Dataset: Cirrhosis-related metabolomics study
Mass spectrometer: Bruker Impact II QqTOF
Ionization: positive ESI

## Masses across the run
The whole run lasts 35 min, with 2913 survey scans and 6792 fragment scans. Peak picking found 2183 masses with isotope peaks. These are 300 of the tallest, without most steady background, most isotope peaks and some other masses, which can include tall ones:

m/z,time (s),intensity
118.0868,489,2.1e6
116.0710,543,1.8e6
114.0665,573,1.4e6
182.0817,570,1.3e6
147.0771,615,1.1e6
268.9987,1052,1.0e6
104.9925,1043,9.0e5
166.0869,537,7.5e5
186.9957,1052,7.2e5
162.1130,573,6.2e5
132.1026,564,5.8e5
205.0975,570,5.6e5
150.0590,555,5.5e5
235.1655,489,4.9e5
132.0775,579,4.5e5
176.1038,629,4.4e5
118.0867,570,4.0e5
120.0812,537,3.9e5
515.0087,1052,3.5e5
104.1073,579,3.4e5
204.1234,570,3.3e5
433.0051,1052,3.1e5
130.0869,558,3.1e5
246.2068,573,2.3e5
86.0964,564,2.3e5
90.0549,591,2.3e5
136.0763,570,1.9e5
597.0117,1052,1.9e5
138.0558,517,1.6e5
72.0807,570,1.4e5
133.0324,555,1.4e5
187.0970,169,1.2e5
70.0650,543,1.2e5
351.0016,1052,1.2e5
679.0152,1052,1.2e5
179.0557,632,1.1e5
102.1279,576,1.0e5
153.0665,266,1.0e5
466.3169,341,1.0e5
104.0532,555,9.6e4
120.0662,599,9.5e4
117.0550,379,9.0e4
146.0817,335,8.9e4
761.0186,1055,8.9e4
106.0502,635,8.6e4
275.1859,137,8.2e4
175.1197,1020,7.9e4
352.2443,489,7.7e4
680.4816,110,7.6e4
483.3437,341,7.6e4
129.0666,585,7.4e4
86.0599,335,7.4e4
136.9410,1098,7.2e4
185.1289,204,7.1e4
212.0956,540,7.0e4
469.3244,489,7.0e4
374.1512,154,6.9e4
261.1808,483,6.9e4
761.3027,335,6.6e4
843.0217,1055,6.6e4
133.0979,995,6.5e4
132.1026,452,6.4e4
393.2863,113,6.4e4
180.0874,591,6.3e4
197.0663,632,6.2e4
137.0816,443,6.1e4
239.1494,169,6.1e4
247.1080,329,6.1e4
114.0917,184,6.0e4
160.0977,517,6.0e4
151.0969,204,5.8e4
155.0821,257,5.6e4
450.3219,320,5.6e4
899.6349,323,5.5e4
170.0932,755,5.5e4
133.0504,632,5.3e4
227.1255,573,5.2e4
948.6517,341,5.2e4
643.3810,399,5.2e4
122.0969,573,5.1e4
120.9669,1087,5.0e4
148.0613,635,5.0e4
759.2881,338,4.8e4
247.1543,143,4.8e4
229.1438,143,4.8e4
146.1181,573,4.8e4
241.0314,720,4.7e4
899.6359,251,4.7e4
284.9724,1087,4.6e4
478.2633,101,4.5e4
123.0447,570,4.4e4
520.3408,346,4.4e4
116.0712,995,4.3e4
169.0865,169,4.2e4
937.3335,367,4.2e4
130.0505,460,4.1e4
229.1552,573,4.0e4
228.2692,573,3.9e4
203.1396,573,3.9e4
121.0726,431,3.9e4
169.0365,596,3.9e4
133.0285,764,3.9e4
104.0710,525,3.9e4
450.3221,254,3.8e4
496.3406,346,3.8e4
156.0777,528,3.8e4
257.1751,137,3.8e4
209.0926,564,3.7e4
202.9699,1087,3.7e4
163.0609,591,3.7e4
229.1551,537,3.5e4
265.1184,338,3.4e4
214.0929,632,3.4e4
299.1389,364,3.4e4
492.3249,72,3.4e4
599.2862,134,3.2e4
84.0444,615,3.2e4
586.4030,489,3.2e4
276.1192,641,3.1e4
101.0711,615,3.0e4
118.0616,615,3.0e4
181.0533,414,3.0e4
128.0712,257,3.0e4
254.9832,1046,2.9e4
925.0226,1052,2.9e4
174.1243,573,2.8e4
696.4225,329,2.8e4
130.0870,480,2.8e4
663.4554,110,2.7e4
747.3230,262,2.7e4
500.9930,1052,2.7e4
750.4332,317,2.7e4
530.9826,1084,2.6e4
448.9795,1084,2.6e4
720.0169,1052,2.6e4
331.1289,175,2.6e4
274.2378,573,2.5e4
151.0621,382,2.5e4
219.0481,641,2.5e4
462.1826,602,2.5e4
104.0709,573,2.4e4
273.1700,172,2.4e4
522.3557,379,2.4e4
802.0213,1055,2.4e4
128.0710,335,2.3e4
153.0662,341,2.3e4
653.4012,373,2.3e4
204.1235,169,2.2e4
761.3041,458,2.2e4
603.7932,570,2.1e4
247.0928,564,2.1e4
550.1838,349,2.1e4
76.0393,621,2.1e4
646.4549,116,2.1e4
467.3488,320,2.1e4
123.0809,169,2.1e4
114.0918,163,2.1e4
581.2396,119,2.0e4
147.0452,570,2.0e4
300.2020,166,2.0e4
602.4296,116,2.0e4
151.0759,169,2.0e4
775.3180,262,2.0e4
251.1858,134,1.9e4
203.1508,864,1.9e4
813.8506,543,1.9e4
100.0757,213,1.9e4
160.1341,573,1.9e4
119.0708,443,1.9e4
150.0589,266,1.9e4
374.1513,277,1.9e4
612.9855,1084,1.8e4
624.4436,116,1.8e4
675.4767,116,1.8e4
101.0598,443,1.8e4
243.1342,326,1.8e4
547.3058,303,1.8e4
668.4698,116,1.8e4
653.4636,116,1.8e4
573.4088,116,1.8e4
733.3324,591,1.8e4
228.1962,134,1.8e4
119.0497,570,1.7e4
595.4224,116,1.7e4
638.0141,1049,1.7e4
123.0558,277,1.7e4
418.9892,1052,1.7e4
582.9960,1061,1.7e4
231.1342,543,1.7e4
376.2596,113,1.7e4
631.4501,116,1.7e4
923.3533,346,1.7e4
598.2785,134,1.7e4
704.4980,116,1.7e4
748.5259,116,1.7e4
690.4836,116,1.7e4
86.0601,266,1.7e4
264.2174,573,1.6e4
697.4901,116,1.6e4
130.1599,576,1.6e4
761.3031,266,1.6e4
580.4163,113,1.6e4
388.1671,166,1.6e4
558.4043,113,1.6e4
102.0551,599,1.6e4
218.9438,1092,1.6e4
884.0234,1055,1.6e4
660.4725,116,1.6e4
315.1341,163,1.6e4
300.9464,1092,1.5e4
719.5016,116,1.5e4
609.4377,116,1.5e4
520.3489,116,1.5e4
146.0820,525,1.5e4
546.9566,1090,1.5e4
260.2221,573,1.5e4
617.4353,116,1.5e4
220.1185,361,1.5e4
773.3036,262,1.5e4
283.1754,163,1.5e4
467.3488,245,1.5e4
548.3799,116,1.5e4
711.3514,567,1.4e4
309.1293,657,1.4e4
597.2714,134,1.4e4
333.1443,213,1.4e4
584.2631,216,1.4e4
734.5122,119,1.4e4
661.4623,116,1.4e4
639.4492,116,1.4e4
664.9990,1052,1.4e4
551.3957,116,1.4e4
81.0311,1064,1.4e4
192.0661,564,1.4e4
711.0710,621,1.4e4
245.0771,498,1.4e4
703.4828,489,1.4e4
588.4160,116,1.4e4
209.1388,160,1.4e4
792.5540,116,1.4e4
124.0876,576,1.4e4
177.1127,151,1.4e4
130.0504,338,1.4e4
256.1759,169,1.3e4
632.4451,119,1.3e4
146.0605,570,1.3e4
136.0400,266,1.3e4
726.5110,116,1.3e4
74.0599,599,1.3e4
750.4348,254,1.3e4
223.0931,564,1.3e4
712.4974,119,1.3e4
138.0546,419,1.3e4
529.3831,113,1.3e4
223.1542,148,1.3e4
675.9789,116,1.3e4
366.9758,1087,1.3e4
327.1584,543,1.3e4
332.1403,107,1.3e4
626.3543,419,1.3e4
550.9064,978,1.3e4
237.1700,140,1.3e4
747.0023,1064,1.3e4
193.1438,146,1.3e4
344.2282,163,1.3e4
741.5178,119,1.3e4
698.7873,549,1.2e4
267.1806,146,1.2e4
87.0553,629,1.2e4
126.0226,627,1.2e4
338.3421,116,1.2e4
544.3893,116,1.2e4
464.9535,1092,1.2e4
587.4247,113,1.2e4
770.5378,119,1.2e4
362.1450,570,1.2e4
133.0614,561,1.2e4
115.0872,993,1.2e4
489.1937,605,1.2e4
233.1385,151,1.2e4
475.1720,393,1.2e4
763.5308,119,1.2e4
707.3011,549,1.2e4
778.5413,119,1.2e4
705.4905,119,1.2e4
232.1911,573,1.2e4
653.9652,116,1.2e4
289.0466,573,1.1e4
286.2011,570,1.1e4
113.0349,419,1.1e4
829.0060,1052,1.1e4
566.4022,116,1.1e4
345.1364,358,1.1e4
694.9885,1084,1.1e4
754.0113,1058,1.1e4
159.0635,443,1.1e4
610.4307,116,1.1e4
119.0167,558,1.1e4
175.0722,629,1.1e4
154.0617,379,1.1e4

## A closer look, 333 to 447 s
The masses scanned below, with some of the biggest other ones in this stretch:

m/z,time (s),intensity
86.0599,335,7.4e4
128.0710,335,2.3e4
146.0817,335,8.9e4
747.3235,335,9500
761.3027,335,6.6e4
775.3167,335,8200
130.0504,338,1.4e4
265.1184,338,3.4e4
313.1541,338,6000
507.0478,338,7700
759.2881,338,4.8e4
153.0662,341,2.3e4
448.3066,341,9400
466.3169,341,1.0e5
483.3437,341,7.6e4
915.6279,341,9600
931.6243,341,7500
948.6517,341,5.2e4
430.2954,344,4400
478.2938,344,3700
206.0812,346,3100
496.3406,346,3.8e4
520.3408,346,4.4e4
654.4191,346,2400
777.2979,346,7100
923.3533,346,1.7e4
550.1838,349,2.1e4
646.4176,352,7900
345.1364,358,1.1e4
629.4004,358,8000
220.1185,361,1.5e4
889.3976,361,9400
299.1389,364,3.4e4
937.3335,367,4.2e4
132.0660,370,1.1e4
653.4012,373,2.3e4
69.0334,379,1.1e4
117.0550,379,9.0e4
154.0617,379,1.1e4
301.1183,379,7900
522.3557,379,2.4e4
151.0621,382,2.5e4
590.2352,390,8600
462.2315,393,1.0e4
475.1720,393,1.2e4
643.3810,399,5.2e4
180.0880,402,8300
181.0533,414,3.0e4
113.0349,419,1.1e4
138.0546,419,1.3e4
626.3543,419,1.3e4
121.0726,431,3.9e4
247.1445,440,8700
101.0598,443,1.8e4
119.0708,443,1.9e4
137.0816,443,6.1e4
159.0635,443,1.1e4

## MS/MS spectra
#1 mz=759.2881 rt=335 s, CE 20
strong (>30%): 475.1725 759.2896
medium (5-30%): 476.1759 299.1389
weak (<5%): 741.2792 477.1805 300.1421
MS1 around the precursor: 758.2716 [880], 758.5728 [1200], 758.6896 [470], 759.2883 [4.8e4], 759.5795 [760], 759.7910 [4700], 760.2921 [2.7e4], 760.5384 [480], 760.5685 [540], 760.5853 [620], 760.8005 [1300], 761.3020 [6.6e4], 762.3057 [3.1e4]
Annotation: Ranked ion formulas (unconfirmed): C42H44N2NaO10+ 0.19; C39H43N4O12+ 0.16.

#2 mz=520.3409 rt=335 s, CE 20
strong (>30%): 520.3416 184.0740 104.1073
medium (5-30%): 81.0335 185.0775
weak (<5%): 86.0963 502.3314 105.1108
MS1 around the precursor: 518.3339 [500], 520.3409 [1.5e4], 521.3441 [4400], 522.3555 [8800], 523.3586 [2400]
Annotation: lysophosphatidylcholine; LPC 18:2; C26H50NO7P; [M+H]+. The chain is known only by its carbons and double bonds.
Annotated peaks: 520.3416 = C26H51NO7P+ precursor | 502.3314 = C26H49NO6P+ (H2O lost) | 184.0740 = C5H15NO4P+ | 104.1073 = C5H14NO+ | 86.0963 = C5H12N+ | 81.0335 = C5H5O+

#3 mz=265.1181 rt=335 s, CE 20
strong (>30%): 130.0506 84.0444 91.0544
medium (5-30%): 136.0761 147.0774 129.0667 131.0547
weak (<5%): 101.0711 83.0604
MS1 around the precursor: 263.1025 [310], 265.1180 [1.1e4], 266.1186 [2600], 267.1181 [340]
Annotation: [M+H]+ of Phenylacetylglutamine (C13H16N2O4); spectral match. NC(=O)CCC(NC(=O)Cc1ccccc1)C(=O)O Isomers are not excluded.
Annotated peaks: 147.0774 = C5H11N2O3+ (piece *NC(CCC(N)=O)C(=O)O) | 136.0761 = C8H10NO+ (piece *NC(=O)Cc1ccccc1) | 130.0506 = C5H8NO3+ (piece *C(CCC(N)=O)C(=O)O) | 129.0667 = C5H9N2O2+ (C8H8O2 lost) | 101.0711 = C4H9N2O+ (C9H8O3 lost) | 91.0544 = C7H7+ benzyl/tropylium | 84.0444 = C4H6NO+ (C9H11NO3 lost) | 83.0604 = C4H7N2+ (C9H10O4 lost)

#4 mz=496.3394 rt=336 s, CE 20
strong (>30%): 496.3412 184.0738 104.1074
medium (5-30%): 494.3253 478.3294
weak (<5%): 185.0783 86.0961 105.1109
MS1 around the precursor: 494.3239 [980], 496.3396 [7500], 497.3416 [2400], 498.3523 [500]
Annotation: [M+H]+ of LPC 16:0, C24H50NO7P (rule-based lipid annotation). The spectrum gives chain length, not branching or attachment site.
Annotated peaks: 496.3412 = C24H51NO7P+ precursor | 478.3294 = C24H49NO6P+ (H2O lost) | 184.0738 = C5H15NO4P+ | 104.1074 = C5H14NO+ | 86.0961 = C5H12N+

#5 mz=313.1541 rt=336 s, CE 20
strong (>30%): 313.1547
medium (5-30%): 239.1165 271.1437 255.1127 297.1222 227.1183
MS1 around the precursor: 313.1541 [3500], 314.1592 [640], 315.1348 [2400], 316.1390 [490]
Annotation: Tentative composition C18H21N2O3+. Confidence 0.80.
Annotated peaks: 313.1547 = C18H21N2O3+ precursor | 297.1222 = C17H17N2O3+ (CH4 lost) | 271.1437 = C16H19N2O2+ (C2H2O lost) | 255.1127 = C15H15N2O2+ (C3H6O lost) | 239.1165 = C15H15N2O+ (C3H6O2 lost) | 227.1183 = C14H15N2O+ (C4H6O2 lost)
Ranked candidates: CCOC(=O)c1ncc2[nH]c3cccc(OC(C)C)c3c2c1C as [M+H]+: 11% | COc1cc(C2c3c(n[nH]c3C)CC(C)(O)C2C(C)=O)ccc1O as [M+H-H2O]+: 5% | COc1cc2c(cc1OC)C(c1ccncc1)N(C(C)=O)CC2 as [M+H]+: 3% | not listed: 81%

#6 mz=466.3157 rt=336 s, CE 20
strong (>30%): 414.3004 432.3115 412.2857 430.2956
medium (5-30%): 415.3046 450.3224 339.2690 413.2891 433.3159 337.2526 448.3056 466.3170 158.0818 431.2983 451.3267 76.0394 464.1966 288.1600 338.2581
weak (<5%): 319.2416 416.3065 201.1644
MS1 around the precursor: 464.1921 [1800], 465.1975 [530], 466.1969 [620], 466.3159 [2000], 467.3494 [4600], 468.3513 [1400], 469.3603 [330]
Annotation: Tentative composition C26H44NO6+.

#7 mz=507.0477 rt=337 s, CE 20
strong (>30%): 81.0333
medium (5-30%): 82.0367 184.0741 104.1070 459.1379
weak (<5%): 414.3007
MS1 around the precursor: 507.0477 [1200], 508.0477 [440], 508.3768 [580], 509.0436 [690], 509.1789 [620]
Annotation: Tentatively NS(=O)(=O)c1cc(C(=O)OC2OC(C(=O)O)C(O)C(O)C2O)c(NCc2ccco2)cc1Cl or a related isomer (C18H19ClN2O11S, [M+H]+). A better scan would help confirm this. Confidence 0.60.
Annotated peaks: 104.1070 = C5H14NO+ | 81.0333 = C5H5O+

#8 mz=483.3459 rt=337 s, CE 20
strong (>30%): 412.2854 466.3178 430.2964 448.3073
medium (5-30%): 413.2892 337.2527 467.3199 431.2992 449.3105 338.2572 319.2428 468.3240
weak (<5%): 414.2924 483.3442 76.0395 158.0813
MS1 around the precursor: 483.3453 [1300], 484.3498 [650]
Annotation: Elutes with scan 6, and together they fit one molecule, C26H43NO6, as [M+H]+ there and [M+NH4]+ here. The ion is then C26H47N2O6+.
Annotated peaks: 483.3442 = C26H47N2O6+ precursor | 466.3178 = C26H44NO6+ (NH3 lost) | 448.3073 = C26H42NO5+ (H2O + NH3 lost) | 430.2964 = C26H40NO4+ (2 H2O + NH3 lost) | 412.2854 = C26H38NO3+ | 319.2428 = C24H31+

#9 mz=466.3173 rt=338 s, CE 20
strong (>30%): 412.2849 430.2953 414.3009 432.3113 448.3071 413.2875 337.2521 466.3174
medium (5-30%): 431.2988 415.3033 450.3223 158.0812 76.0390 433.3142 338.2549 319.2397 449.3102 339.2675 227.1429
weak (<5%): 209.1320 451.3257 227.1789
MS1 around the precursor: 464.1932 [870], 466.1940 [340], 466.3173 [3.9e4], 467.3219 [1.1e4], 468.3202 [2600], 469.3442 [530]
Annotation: Formula C26H43NO6, ion [M+H]+. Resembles glycocholic acid (CC(CCC(=O)NCC(=O)O)C1CCC2C3C(O)CC4CC(O)CCC4(C)C3CC(O)C12C) but not peak for peak; possibly an isomer. Ambiguous: glycohyocholic acid (CC(CCC(=O)NCC(=O)O)C1CCC2C3C(O)C(O)C4CC(O)CCC4(C)C3CCC12C) fits too. (Steroids and steroid derivatives).
Annotated peaks: 466.3174 = C26H44NO6+ precursor | 448.3071 = C26H42NO5+ (H2O lost) | 430.2953 = C26H40NO4+ (2 H2O lost) | 412.2849 = C26H38NO3+ (3 H2O lost) | 337.2521 = C24H33O+ | 227.1789 = C17H23+ | 227.1429 = C16H19O+ | 209.1320 = C16H17+ | 158.0812 = C7H12NO3+

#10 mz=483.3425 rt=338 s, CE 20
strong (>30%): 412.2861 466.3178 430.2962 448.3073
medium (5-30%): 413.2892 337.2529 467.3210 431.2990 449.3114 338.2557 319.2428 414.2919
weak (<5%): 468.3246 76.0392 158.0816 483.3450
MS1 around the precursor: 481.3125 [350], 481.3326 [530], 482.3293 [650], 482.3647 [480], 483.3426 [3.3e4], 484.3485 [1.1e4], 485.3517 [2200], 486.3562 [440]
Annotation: Appears at about the same time as scan 9, and the two masses fit one molecule, C26H43NO6, as [M+H]+ there and [M+NH4]+ here. The ion is then C26H47N2O6+.
Annotated peaks: 483.3450 = C26H47N2O6+ precursor | 466.3178 = C26H44NO6+ (NH3 lost) | 448.3073 = C26H42NO5+ (H2O + NH3 lost) | 430.2962 = C26H40NO4+ (2 H2O + NH3 lost) | 412.2861 = C26H38NO3+ | 319.2428 = C24H31+

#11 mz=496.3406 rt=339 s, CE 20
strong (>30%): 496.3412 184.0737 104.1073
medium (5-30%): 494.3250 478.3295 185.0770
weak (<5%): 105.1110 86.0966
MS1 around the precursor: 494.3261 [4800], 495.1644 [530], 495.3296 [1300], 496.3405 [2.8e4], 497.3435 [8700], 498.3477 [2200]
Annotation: LPC 16:0, C24H50NO7P, [M+H]+; lysophosphatidylcholine by its class-specific fragments. Branching and the place of the chain on the backbone are not determined.
Annotated peaks: 496.3412 = C24H51NO7P+ precursor | 478.3295 = C24H49NO6P+ (H2O lost) | 184.0737 = C5H15NO4P+ | 104.1073 = C5H14NO+ | 86.0966 = C5H12N+

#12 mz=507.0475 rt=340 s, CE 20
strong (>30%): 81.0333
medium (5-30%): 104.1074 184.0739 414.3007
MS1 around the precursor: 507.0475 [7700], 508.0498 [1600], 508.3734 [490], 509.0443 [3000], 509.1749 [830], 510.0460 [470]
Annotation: Tentatively NS(=O)(=O)c1cc(C(=O)OC2OC(C(=O)O)C(O)C(O)C2O)c(NCc2ccco2)cc1Cl or a related isomer (C18H19ClN2O11S, [M+H]+). Confidence 0.66.
Annotated peaks: 104.1074 = C5H14NO+ | 81.0333 = C5H5O+

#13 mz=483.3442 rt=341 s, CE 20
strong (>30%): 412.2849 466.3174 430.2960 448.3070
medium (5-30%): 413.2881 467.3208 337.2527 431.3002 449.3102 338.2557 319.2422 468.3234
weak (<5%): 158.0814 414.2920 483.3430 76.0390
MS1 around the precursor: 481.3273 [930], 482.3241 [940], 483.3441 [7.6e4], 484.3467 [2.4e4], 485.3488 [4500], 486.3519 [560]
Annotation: Elutes with scan 9, and together they fit one molecule, C26H43NO6, as [M+H]+ there and [M+NH4]+ here. The ion is then C26H47N2O6+.
Annotated peaks: 483.3430 = C26H47N2O6+ precursor | 466.3174 = C26H44NO6+ (NH3 lost) | 448.3070 = C26H42NO5+ (H2O + NH3 lost) | 430.2960 = C26H40NO4+ (2 H2O + NH3 lost) | 412.2849 = C26H38NO3+ | 319.2422 = C24H31+

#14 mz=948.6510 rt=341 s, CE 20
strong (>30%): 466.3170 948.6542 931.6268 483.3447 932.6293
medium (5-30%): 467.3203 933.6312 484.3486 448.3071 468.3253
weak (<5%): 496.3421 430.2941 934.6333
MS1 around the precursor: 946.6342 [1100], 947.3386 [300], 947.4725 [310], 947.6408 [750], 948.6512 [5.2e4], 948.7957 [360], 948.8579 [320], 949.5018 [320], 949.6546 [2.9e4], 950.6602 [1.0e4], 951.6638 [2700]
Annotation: Comes out with scan 9, and together they fit one molecule, C26H43NO6, as [M+H]+ there and [2M+NH4]+ here. [2M+NH4]+ of C26H43NO6: glycocholic acid, CC(CCC(=O)NCC(=O)O)C1CCC2C3C(O)CC4CC(O)CCC4(C)C3CC(O)C12C, or an isomer much like it. Confidence 0.90. Class: Steroids and steroid derivatives. This ion alone may not settle the call.
Annotated peaks: 948.6542 = C52H90N3O12+ precursor | 932.6293 = C51H86N3O12+ (CH4 lost) | 931.6268 = C52H87N2O12+ (NH3 lost)

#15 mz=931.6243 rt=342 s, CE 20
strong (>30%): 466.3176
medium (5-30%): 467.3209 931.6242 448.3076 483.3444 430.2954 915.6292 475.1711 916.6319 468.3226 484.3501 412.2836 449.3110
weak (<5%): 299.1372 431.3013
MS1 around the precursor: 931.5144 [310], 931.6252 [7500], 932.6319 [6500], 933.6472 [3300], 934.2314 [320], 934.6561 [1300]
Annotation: Elutes with scan 14, and the two masses fit one molecule, C26H43NO6, as [2M+NH4]+ there and [2M+H]+ here. That would make the ion C52H87N2O12+.
Annotated peaks: 931.6242 = C52H87N2O12+ precursor | 466.3176 = C26H44NO6+ | 448.3076 = C26H42NO5+ | 430.2954 = C26H40NO4+

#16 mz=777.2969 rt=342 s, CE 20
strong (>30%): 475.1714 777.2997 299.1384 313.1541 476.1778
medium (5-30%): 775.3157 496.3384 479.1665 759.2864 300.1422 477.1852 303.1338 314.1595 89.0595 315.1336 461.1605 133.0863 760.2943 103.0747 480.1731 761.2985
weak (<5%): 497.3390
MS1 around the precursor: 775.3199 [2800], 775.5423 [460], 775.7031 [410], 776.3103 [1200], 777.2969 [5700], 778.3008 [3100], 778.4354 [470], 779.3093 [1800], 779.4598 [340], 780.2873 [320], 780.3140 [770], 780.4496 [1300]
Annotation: Mass differences fit H2O to 759.2864. By mass alone: 89.0595 C4H9O2+.

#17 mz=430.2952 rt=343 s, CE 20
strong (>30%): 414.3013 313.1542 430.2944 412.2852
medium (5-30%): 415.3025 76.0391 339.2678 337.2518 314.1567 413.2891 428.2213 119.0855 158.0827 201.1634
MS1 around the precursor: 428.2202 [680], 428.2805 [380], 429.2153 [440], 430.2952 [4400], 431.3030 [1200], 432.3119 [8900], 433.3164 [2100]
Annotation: Appears at about the same time as scan 9, and together they fit one molecule, C26H43NO6, as [M+H]+ there and [M+H-2H2O]+ here. That would make the ion C26H40NO4+.

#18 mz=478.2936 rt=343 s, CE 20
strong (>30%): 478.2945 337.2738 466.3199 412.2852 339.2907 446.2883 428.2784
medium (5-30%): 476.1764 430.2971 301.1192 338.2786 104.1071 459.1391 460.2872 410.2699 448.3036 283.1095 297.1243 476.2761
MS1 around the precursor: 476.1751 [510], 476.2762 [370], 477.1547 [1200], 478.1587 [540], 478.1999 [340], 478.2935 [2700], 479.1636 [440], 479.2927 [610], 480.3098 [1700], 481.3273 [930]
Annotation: [M+H]+ of LPE 18:2, C23H44NO7P (rule-based lipid annotation). Double-bond position and branching are not determined.
Annotated peaks: 478.2945 = C23H45NO7P+ precursor | 460.2872 = C23H43NO6P+ (H2O lost) | 428.2784 = C19H43NO7P+ (C4H2 lost) | 412.2852 = C19H43NO6P+ (C4H2O lost) | 410.2699 = C19H41NO6P+ (C4H4O lost) | 339.2907 = C21H39O3+ (C2H6NO4P lost) | 337.2738 = C21H37O3+ (C2H8NO4P lost)

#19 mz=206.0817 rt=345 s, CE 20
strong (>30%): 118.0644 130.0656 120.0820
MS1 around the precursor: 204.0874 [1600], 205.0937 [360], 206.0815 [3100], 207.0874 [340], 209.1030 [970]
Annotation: Tentative composition C11H12NO3+. Confidence 0.90.
Annotated peaks: 130.0656 = C9H8N+ (C2H4O3 lost) | 120.0820 = C8H10N+ (C3H2O3 lost) | 118.0644 = C8H8N+ (C3H4O3 lost)
Ranked candidates for C11H11NO3 [M+H]+: Indolelactic acid, O=C(O)C(O)Cc1c[nH]c2ccccc12: 10% | Gentianamine, C=Cc1cncc2c1C(CO)COC2=O: 8% | O=C(O)c1ccc(N2C=COCC2)cc1 (in silico): 6% | not listed: 76%

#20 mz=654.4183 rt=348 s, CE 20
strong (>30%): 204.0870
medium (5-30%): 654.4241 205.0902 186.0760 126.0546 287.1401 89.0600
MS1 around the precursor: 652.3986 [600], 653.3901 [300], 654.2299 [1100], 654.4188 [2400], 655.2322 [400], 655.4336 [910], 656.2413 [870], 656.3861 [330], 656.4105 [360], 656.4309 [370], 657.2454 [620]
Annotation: By mass alone: 89.0600 C4H9O2+. Ranked ion formulas (unconfirmed): C35H60NO10+ 0.08.

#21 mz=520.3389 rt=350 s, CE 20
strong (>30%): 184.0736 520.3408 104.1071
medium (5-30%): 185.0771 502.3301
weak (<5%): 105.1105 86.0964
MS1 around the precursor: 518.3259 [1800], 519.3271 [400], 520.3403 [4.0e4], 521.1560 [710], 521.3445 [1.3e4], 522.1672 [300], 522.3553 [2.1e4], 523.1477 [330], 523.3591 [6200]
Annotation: [M+H]+ of LPC 18:2, C26H50NO7P (rule-based lipid annotation). The chain is known only by its carbons and double bonds.
Annotated peaks: 520.3408 = C26H51NO7P+ precursor | 502.3301 = C26H49NO6P+ (H2O lost) | 184.0736 = C5H15NO4P+ | 104.1071 = C5H14NO+

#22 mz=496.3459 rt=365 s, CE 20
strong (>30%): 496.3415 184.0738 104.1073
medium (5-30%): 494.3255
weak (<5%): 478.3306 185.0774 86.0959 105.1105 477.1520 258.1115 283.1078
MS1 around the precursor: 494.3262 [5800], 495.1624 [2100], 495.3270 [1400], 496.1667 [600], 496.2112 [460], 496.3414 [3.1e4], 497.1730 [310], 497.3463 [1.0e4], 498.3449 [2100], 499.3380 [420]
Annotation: Ion formula C24H51NO7P+; adduct and structure open. Confidence 0.99. Class: Glycerophospholipids.
Annotated peaks: 496.3415 = C24H51NO7P+ precursor | 478.3306 = C24H49NO6P+ (H2O lost) | 184.0738 = C5H15NO4P+ | 104.1073 = C5H14NO+ | 86.0959 = C5H12N+

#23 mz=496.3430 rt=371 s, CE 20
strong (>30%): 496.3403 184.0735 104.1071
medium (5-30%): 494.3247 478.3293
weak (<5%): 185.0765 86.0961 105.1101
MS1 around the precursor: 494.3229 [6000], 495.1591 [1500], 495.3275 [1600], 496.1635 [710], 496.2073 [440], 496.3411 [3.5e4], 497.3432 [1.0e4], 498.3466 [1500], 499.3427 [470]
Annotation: Fragments are those of a lysophosphatidylcholine. Mass fits LPC 16:0, C24H50NO7P, as [M+H]+.
Annotated peaks: 496.3403 = C24H51NO7P+ precursor | 478.3293 = C24H49NO6P+ (H2O lost) | 184.0735 = C5H15NO4P+ | 104.1071 = C5H14NO+ | 86.0961 = C5H12N+

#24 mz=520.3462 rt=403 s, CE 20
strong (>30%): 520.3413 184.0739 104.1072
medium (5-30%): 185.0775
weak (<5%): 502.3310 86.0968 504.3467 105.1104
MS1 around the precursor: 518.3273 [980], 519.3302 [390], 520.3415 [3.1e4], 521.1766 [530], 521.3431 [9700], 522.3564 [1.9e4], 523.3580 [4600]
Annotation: Likely formula C26H50NO7P ([M+H]+, ion C26H51NO7P+). Confidence 0.97. Class: Glycerophospholipids.
Annotated peaks: 520.3413 = C26H51NO7P+ precursor | 502.3310 = C26H49NO6P+ (H2O lost) | 184.0739 = C5H15NO4P+ | 104.1072 = C5H14NO+ | 86.0968 = C5H12N+

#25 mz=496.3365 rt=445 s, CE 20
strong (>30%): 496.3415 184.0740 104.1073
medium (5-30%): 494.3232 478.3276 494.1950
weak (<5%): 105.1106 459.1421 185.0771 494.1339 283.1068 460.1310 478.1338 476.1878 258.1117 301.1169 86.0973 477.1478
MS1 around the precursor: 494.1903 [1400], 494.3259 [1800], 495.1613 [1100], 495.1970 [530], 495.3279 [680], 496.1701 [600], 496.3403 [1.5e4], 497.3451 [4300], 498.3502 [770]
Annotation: LPC 16:0, C24H51NO7P, [M]+ (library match).
Annotated peaks: 496.3415 = C24H51NO7P+ precursor | 478.3276 = C24H49NO6P+ (H2O lost) | 184.0740 = C5H15NO4P+ | 104.1073 = C5H14NO+ | 86.0973 = C5H12N+

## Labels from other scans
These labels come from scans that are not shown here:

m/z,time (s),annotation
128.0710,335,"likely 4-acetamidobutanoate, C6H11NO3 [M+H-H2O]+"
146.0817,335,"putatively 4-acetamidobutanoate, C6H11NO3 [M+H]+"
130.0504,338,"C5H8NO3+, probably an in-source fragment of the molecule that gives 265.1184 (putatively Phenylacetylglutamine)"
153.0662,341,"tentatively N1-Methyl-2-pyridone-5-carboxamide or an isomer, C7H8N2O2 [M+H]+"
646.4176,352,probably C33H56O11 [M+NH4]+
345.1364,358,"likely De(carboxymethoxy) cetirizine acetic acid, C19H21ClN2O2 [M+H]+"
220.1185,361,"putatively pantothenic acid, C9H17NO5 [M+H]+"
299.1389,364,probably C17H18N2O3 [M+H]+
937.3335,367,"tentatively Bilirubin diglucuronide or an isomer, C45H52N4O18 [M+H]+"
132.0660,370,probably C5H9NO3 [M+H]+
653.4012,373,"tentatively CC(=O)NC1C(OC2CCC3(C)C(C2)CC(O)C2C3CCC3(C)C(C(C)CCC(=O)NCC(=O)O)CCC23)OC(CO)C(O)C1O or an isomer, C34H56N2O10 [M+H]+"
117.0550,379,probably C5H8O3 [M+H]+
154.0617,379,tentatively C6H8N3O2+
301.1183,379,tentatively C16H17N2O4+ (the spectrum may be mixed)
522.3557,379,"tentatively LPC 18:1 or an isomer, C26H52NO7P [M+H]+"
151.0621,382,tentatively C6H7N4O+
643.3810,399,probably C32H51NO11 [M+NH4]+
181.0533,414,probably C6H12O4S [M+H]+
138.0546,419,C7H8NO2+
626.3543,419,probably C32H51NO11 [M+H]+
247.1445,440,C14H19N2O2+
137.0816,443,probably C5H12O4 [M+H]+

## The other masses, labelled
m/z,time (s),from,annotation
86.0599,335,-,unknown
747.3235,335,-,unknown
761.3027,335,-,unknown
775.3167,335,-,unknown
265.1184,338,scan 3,"putatively Phenylacetylglutamine, C13H16N2O4 [M+H]+"
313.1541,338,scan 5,tentatively C18H21N2O3+
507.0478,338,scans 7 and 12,"tentatively NS(=O)(=O)c1cc(C(=O)OC2OC(C(=O)O)C(O)C(O)C2O)c(NCc2ccco2)cc1Cl or an isomer, C18H19ClN2O11S [M+H]+"
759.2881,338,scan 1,unknown
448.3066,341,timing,probably [M+H-H2O]+ of the molecule that gives 948.6517 (likely glycocholic acid or an isomer)
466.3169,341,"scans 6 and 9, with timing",probably [M+H]+ of the molecule that gives 948.6517 (likely glycocholic acid or an isomer)
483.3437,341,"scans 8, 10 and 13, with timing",probably [M+NH4]+ of the molecule that gives 948.6517 (likely glycocholic acid or an isomer)
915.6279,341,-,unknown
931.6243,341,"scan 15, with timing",probably [2M+H]+ of the molecule that gives 948.6517 (likely glycocholic acid or an isomer)
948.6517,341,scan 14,"likely glycocholic acid or an isomer, C26H43NO6 [2M+NH4]+"
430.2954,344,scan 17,probably C26H40NO4+
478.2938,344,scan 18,"LPE 18:2, C23H44NO7P [M+H]+"
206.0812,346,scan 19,tentatively C11H12NO3+
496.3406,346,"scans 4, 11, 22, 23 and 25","LPC 16:0, C24H50NO7P [M+H]+"
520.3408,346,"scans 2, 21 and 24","LPC 18:2, C26H50NO7P [M+H]+"
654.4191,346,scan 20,unknown
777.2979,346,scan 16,unknown
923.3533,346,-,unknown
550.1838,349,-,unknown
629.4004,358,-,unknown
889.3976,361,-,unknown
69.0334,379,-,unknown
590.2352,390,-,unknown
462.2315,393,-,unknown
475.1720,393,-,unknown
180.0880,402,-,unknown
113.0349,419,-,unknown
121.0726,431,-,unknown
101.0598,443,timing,probably [M+H-2H2O]+ of the molecule that gives 137.0816 (C5H12O4)
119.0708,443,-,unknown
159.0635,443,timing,probably [M+Na]+ of the molecule that gives 137.0816 (C5H12O4)

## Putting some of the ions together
- At 338 s, 2 masses probably come from one molecule, putatively Phenylacetylglutamine (C13H16N2O4): 265.1184 [M+H]+ and 130.0504 fragment.
- At 341 s, 5 masses probably come from one molecule, likely glycocholic acid or an isomer (C26H43NO6): 948.6517 [2M+NH4]+, 466.3169 [M+H]+, 483.3437 [M+NH4]+, 448.3066 [M+H-H2O]+ and 931.6243 [2M+H]+.
- At 443 s, 3 masses probably come from one molecule, C5H12O4: 137.0816 [M+H]+, 159.0635 [M+Na]+ and 101.0598 [M+H-2H2O]+.